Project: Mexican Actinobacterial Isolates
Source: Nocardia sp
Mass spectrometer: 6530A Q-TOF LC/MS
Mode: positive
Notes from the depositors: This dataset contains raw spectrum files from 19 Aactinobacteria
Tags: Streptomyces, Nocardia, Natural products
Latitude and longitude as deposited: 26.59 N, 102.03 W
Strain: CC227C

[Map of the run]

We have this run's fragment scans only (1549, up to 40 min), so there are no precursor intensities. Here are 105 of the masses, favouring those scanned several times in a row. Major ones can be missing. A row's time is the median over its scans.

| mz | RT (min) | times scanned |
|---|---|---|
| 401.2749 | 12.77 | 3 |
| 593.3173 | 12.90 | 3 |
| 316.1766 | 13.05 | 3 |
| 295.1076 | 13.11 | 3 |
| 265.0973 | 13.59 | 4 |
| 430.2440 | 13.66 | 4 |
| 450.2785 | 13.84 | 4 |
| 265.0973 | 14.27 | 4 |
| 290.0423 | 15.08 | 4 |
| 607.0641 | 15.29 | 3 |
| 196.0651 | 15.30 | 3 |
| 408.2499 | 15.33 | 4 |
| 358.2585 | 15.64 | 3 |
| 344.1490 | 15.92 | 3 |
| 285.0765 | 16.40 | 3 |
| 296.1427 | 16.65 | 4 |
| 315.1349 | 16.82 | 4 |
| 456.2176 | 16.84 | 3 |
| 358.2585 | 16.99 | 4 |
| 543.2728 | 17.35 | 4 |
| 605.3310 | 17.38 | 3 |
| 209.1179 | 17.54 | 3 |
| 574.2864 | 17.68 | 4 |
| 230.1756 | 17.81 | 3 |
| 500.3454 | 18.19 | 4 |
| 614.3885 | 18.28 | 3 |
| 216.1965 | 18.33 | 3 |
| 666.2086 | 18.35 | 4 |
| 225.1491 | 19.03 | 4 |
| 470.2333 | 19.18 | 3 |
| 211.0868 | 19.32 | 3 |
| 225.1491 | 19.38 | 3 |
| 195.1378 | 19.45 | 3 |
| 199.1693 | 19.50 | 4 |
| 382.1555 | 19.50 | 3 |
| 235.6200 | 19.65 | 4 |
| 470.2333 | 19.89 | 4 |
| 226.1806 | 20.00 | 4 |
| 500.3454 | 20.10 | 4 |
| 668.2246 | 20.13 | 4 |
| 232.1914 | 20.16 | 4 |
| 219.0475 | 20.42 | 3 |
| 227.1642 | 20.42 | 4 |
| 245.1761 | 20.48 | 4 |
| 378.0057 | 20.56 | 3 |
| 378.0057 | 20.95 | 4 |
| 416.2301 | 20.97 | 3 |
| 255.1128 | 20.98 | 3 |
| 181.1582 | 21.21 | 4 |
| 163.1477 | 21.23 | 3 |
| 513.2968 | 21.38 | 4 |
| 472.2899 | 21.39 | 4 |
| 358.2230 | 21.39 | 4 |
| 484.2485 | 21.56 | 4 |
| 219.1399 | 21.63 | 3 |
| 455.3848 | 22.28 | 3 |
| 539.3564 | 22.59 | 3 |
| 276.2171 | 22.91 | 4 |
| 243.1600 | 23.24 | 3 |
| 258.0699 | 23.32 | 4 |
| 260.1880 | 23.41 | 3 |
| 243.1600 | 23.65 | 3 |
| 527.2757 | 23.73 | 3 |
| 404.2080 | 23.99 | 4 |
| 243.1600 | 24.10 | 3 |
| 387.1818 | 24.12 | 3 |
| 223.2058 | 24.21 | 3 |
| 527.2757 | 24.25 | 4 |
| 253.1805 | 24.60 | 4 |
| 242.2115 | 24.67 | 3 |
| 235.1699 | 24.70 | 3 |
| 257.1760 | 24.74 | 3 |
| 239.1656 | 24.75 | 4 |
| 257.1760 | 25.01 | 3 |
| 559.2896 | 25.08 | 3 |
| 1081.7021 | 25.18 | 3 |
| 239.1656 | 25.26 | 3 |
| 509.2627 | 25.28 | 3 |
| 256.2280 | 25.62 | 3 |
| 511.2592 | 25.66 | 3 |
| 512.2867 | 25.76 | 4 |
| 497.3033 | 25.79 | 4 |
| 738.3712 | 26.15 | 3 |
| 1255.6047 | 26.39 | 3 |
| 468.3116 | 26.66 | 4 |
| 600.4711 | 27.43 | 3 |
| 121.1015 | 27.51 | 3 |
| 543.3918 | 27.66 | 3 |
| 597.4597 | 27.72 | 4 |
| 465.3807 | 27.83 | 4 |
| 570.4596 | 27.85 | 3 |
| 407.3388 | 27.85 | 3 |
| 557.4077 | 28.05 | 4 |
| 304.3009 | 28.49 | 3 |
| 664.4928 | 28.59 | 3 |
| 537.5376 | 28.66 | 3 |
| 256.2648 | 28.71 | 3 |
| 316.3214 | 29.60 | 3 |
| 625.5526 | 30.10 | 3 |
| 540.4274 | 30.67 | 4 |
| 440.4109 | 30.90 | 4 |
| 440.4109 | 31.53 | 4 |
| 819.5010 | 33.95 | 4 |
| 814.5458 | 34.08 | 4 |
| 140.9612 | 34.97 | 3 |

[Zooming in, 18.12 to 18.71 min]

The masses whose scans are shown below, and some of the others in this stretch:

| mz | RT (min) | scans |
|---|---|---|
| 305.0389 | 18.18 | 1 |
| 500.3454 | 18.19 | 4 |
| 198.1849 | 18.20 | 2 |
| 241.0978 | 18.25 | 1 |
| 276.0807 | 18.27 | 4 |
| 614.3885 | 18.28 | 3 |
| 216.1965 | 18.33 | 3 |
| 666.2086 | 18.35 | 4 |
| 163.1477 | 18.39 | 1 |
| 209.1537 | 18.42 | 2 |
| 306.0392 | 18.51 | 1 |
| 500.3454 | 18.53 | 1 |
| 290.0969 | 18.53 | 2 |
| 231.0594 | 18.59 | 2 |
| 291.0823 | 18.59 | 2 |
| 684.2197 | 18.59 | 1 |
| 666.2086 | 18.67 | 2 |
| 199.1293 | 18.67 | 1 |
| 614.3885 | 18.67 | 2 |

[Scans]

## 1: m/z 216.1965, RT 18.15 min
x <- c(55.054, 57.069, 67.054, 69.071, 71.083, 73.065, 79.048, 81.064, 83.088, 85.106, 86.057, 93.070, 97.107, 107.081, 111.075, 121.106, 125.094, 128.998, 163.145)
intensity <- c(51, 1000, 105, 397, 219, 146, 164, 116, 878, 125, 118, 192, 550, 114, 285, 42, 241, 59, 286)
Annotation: Composition C12H26NO2+; not identified further. This scan alone may not settle the call. Some main peaks are unassigned, so the spectrum may be mixed.

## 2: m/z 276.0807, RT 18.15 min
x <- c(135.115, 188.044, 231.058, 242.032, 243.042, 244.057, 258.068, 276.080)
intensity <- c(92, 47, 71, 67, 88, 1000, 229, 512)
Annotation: Composition C13H14N3O2S+; not identified further. This scan alone may not settle the call. Some main peaks are unassigned, so the spectrum may be mixed.

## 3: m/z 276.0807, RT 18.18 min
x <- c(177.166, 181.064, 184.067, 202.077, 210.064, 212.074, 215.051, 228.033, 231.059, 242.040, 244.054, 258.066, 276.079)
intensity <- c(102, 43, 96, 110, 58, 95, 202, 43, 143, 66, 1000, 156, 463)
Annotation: Level 3: C13H13N3O2S | [M+H]+ | Collismycin A or isomer | COc1cc(-c2ccccn2)nc(C=NO)c1SC.
Peaks: m/z 276.079 precursor | m/z 244.054 C12H10N3OS+ (loss of CH4O) | m/z 242.040 C12H8N3OS+ | m/z 231.059 C12H11N2OS+ (loss of CH3NO) | m/z 210.064 C12H8N3O+

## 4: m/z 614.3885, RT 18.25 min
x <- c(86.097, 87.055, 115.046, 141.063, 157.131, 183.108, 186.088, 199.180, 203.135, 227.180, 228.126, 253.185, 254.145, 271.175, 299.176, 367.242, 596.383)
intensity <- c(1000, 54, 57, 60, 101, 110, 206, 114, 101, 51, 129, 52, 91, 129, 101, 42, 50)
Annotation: By mass alone: 87.055 C3H7N2O+, 86.097 C5H12N+. Possible markers: 86.097 (leucine or isoleucine immonium). Formula: undetermined. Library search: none.

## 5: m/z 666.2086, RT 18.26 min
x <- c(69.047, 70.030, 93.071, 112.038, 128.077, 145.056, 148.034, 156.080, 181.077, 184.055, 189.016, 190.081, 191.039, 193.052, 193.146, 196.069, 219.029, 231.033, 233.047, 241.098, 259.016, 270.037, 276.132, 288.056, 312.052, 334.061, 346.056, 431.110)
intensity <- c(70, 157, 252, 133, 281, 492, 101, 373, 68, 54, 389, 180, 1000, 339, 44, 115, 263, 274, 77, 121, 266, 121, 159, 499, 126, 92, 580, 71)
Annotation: By mass alone: 93.071 C7H9+, 70.030 C3H4NO+. Formula: undetermined. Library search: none.

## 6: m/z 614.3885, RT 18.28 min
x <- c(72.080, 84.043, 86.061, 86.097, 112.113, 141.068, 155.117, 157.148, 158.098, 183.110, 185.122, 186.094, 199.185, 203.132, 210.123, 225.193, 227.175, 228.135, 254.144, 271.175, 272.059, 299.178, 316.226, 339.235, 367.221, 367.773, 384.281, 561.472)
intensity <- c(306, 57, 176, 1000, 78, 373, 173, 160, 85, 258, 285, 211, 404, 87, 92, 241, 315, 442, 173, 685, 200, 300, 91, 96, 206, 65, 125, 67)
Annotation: By mass alone: 112.113 C7H14N+, 86.097 C5H12N+, 86.061 C4H8NO+, 72.080 C4H10N+. Possible markers: 86.097 (leucine or isoleucine immonium). Formula: undetermined. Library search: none.

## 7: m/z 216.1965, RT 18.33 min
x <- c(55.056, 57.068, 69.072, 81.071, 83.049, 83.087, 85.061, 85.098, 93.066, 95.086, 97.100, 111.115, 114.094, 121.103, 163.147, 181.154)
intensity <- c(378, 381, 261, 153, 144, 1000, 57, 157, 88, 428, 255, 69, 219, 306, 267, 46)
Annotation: Composition C12H26NO2+; not identified further.
Peaks: m/z 163.147 C12H19+ (loss of 2 H2O + NH3) | m/z 111.115 C8H15+ | m/z 97.100 C7H13+ | m/z 95.086 C7H11+ | m/z 83.087 C6H11+ | m/z 83.049 C5H7O+ | m/z 81.071 C6H9+ | m/z 55.056 C4H7+

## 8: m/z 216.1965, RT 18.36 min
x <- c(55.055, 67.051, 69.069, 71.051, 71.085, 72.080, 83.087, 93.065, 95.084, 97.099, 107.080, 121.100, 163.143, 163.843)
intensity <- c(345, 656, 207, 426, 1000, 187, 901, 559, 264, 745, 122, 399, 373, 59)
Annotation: Likely formula C12H25NO2 ([M+H]+, ion C12H26NO2+).
Possible structures (probability): 16% gamma-Dodecalactone, CCCCCCCCC1CCC(=O)O1 as [M+NH4]+ | 6% 3-hydroxydodecanamide, CCCCCCCCCC(O)CC(N)=O as [M+H]+ | 4% 12-Aminododecanoic acid, NCCCCCCCCCCCC(=O)O as [M+H]+ | 74% other
Peaks: m/z 121.100 C9H13+ | m/z 97.099 C7H13+ | m/z 95.084 C7H11+ | m/z 83.087 C6H11+ | m/z 72.080 C4H10N+ | m/z 71.085 C5H11+ | m/z 69.069 C5H9+ | m/z 55.055 C4H7+

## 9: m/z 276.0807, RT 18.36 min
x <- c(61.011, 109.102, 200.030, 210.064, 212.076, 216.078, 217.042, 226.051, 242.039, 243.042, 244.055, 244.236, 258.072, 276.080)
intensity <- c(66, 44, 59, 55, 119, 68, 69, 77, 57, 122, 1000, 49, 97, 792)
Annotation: Level 3: C13H13N3O2S | [M+H]+ | Collismycin A or isomer | COc1cc(-c2ccccn2)nc(C=NO)c1SC.
Peaks: m/z 276.080 precursor | m/z 244.055 C12H10N3OS+ (loss of CH4O) | m/z 242.039 C12H8N3OS+ | m/z 217.042 C11H9N2OS+ (loss of C2H5NO) | m/z 210.064 C12H8N3O+

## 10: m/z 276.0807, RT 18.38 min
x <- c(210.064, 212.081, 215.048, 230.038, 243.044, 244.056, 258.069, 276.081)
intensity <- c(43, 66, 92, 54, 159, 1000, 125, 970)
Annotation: Tentative: Collismycin A (C13H13N3O2S, [M+H]+), COc1cc(-c2ccccn2)nc(C=NO)c1SC, or a close isomer. Class: Organoheterocyclic compounds / Pyridines and derivatives.
Peaks: m/z 276.081 precursor | m/z 258.069 C13H12N3OS+ (loss of H2O) | m/z 244.056 C12H10N3OS+ (loss of CH4O) | m/z 212.081 C12H10N3O+ (loss of CH4OS) | m/z 210.064 C12H8N3O+

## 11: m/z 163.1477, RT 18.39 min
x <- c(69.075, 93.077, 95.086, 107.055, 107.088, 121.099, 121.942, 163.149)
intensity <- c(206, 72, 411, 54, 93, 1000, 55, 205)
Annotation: Ion formula probably C12H19+. Some main peaks are unassigned, so the spectrum may be mixed.

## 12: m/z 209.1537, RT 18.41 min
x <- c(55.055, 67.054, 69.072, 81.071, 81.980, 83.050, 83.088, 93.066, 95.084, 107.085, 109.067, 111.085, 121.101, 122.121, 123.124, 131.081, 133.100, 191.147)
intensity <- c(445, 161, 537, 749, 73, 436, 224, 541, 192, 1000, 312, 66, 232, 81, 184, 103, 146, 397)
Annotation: Composition C13H21O2+; not identified further.
Possible structures for C13H20O2 [M+H]+ (probability): 32% CC(=O)C=CC12OC1(C)CCCC2(C)C | 68% other
Peaks: m/z 133.100 C10H13+ (loss of C3H8O2) | m/z 121.101 C9H13+ (loss of C4H8O2) | m/z 107.085 C8H11+ | m/z 95.084 C7H11+ | m/z 83.050 C5H7O+ | m/z 81.071 C6H9+ | m/z 67.054 C5H7+ | m/z 55.055 C4H7+

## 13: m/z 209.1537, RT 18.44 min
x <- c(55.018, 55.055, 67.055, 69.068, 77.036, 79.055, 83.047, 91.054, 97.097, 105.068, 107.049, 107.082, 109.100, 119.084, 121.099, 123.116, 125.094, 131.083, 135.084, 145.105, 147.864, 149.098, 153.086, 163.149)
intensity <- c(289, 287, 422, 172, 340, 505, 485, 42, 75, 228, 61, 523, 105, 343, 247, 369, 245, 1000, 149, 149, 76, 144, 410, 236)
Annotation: Composition C13H21O2+; not identified further.
Peaks: m/z 163.149 C12H19+ (loss of CH2O2) | m/z 149.098 C10H13O+ (loss of C3H8O) | m/z 125.094 C8H13O+ (loss of C5H8O) | m/z 123.116 C9H15+ (loss of C4H6O2) | m/z 121.099 C9H13+ (loss of C4H8O2) | m/z 119.084 C9H11+ (loss of C4H10O2) | m/z 109.100 C8H13+ | m/z 107.049 C7H7O+ | m/z 91.054 C7H7+ | m/z 79.055 C6H7+ | m/z 69.068 C5H9+ | m/z 67.055 C5H7+ | m/z 55.055 C4H7+ | m/z 55.018 C3H3O+

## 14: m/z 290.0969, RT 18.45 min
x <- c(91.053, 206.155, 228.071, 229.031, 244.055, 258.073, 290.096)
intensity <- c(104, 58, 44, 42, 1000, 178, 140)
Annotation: Neutral losses: C2H6O to 244.055. Tentative formulas, best first: C13H21ClNO2S+ 0.37. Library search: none.

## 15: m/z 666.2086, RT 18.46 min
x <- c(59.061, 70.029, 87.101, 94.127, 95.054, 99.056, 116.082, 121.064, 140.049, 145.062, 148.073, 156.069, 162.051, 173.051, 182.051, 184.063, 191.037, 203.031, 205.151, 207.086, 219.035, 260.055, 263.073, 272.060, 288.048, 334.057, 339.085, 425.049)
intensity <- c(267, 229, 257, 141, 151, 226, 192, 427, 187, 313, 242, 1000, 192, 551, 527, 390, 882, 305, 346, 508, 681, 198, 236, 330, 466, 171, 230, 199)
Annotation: By mass alone: 99.056 C4H7N2O+, 70.029 C3H4NO+, 59.061 C2H7N2+. Formula: undetermined. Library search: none.

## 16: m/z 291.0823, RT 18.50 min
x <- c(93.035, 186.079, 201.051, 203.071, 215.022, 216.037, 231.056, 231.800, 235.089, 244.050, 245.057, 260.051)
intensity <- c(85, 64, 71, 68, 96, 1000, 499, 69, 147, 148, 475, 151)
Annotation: Ion formula probably C14H15N2O3S+. This scan alone may not settle the call.
Peaks: m/z 235.089 C12H15N2OS+ (loss of C2O2) | m/z 231.056 C12H11N2OS+ (loss of C2H4O2) | m/z 93.035 C6H5O+

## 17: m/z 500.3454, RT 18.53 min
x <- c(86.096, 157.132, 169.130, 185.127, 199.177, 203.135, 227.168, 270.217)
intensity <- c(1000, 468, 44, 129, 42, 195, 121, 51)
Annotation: Likely formula C24H45N5O6 ([M+H]+, ion C24H46N5O6+). Class: Polypeptides.
Peaks: m/z 270.217 C14H28N3O2+ | m/z 185.127 C9H17N2O2+ | m/z 157.132 C8H17N2O+ | m/z 86.096 C5H12N+

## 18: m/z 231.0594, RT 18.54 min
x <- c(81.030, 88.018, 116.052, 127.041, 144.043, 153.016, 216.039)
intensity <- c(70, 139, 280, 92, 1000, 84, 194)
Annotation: Tentatively 3-(4,5-dihydro-1,3-thiazole-2-carbonyl)-1H-indole, O=C(C1=NCCS1)c1c[nH]c2ccccc12 (C12H10N2OS, [M+H]+). Class: Indoles and derivatives.
Possible structures for C12H10N2OS [M+H]+ (probability): 53% 3-(4,5-dihydro-1,3-thiazole-2-carbonyl)-1H-indole, O=C(C1=NCCS1)c1c[nH]c2ccccc12 | 47% other
Peaks: m/z 144.043 C9H6NO+ (loss of C3H5NS)

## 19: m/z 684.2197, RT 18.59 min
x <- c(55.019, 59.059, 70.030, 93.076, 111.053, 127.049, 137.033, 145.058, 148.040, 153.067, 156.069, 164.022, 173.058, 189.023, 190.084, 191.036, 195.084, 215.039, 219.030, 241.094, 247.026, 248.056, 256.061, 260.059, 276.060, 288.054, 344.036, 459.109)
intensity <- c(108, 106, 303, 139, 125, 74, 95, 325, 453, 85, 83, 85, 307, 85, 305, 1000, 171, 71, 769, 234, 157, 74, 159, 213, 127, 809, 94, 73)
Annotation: By mass alone: 70.030 C3H4NO+, 59.059 C2H7N2+, 55.019 C3H3O+. Formula: undetermined. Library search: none.

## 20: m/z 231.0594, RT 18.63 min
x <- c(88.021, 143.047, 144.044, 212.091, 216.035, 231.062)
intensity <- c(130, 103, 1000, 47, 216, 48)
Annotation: Likely formula C12H10N2OS ([M+H]+, ion C12H11N2OS+).
Peaks: m/z 144.044 C9H6NO+ (loss of C3H5NS) | m/z 143.047 C10H7O+ (loss of C2H4N2S) | m/z 88.021 C3H6NS+

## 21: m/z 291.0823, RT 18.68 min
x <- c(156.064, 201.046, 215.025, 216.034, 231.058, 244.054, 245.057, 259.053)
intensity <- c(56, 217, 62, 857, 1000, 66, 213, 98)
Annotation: Likely formula C14H14N2O3S ([M+H]+, ion C14H15N2O3S+).
Peaks: m/z 259.053 C13H11N2O2S+ (loss of CH4O) | m/z 231.058 C12H11N2OS+ (loss of C2H4O2) | m/z 215.025 C11H7N2OS+ (loss of C3H8O2) | m/z 156.064 C7H10NO3+

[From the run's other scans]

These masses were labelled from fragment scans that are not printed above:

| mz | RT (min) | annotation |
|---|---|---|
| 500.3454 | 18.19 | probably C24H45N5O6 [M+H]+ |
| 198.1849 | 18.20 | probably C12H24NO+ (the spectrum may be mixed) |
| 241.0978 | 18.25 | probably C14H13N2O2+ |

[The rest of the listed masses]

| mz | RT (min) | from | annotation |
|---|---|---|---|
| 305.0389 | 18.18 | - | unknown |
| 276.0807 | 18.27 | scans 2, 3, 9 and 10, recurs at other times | tentatively Collismycin A or an isomer, C13H13N3O2S [M+H]+ (perhaps background, or a peak's tail) |
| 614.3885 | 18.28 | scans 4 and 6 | unknown |
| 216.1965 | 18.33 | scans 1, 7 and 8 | probably C12H25NO2 [M+H]+ |
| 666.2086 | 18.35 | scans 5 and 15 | unknown |
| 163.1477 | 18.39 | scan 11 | tentatively C12H19+ (the spectrum may be mixed) |
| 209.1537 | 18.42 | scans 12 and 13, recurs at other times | C13H21O2+ (perhaps background, or a peak's tail) |
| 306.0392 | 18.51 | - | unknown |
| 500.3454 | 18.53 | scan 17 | probably C24H45N5O6 [M+H]+ |
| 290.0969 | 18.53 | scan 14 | unknown |
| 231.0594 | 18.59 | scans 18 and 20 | tentatively 3-(4,5-dihydro-1,3-thiazole-2-carbonyl)-1H-indole, C12H10N2OS [M+H]+ |
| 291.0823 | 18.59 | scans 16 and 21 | probably C14H14N2O3S [M+H]+ |
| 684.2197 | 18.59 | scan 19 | unknown |
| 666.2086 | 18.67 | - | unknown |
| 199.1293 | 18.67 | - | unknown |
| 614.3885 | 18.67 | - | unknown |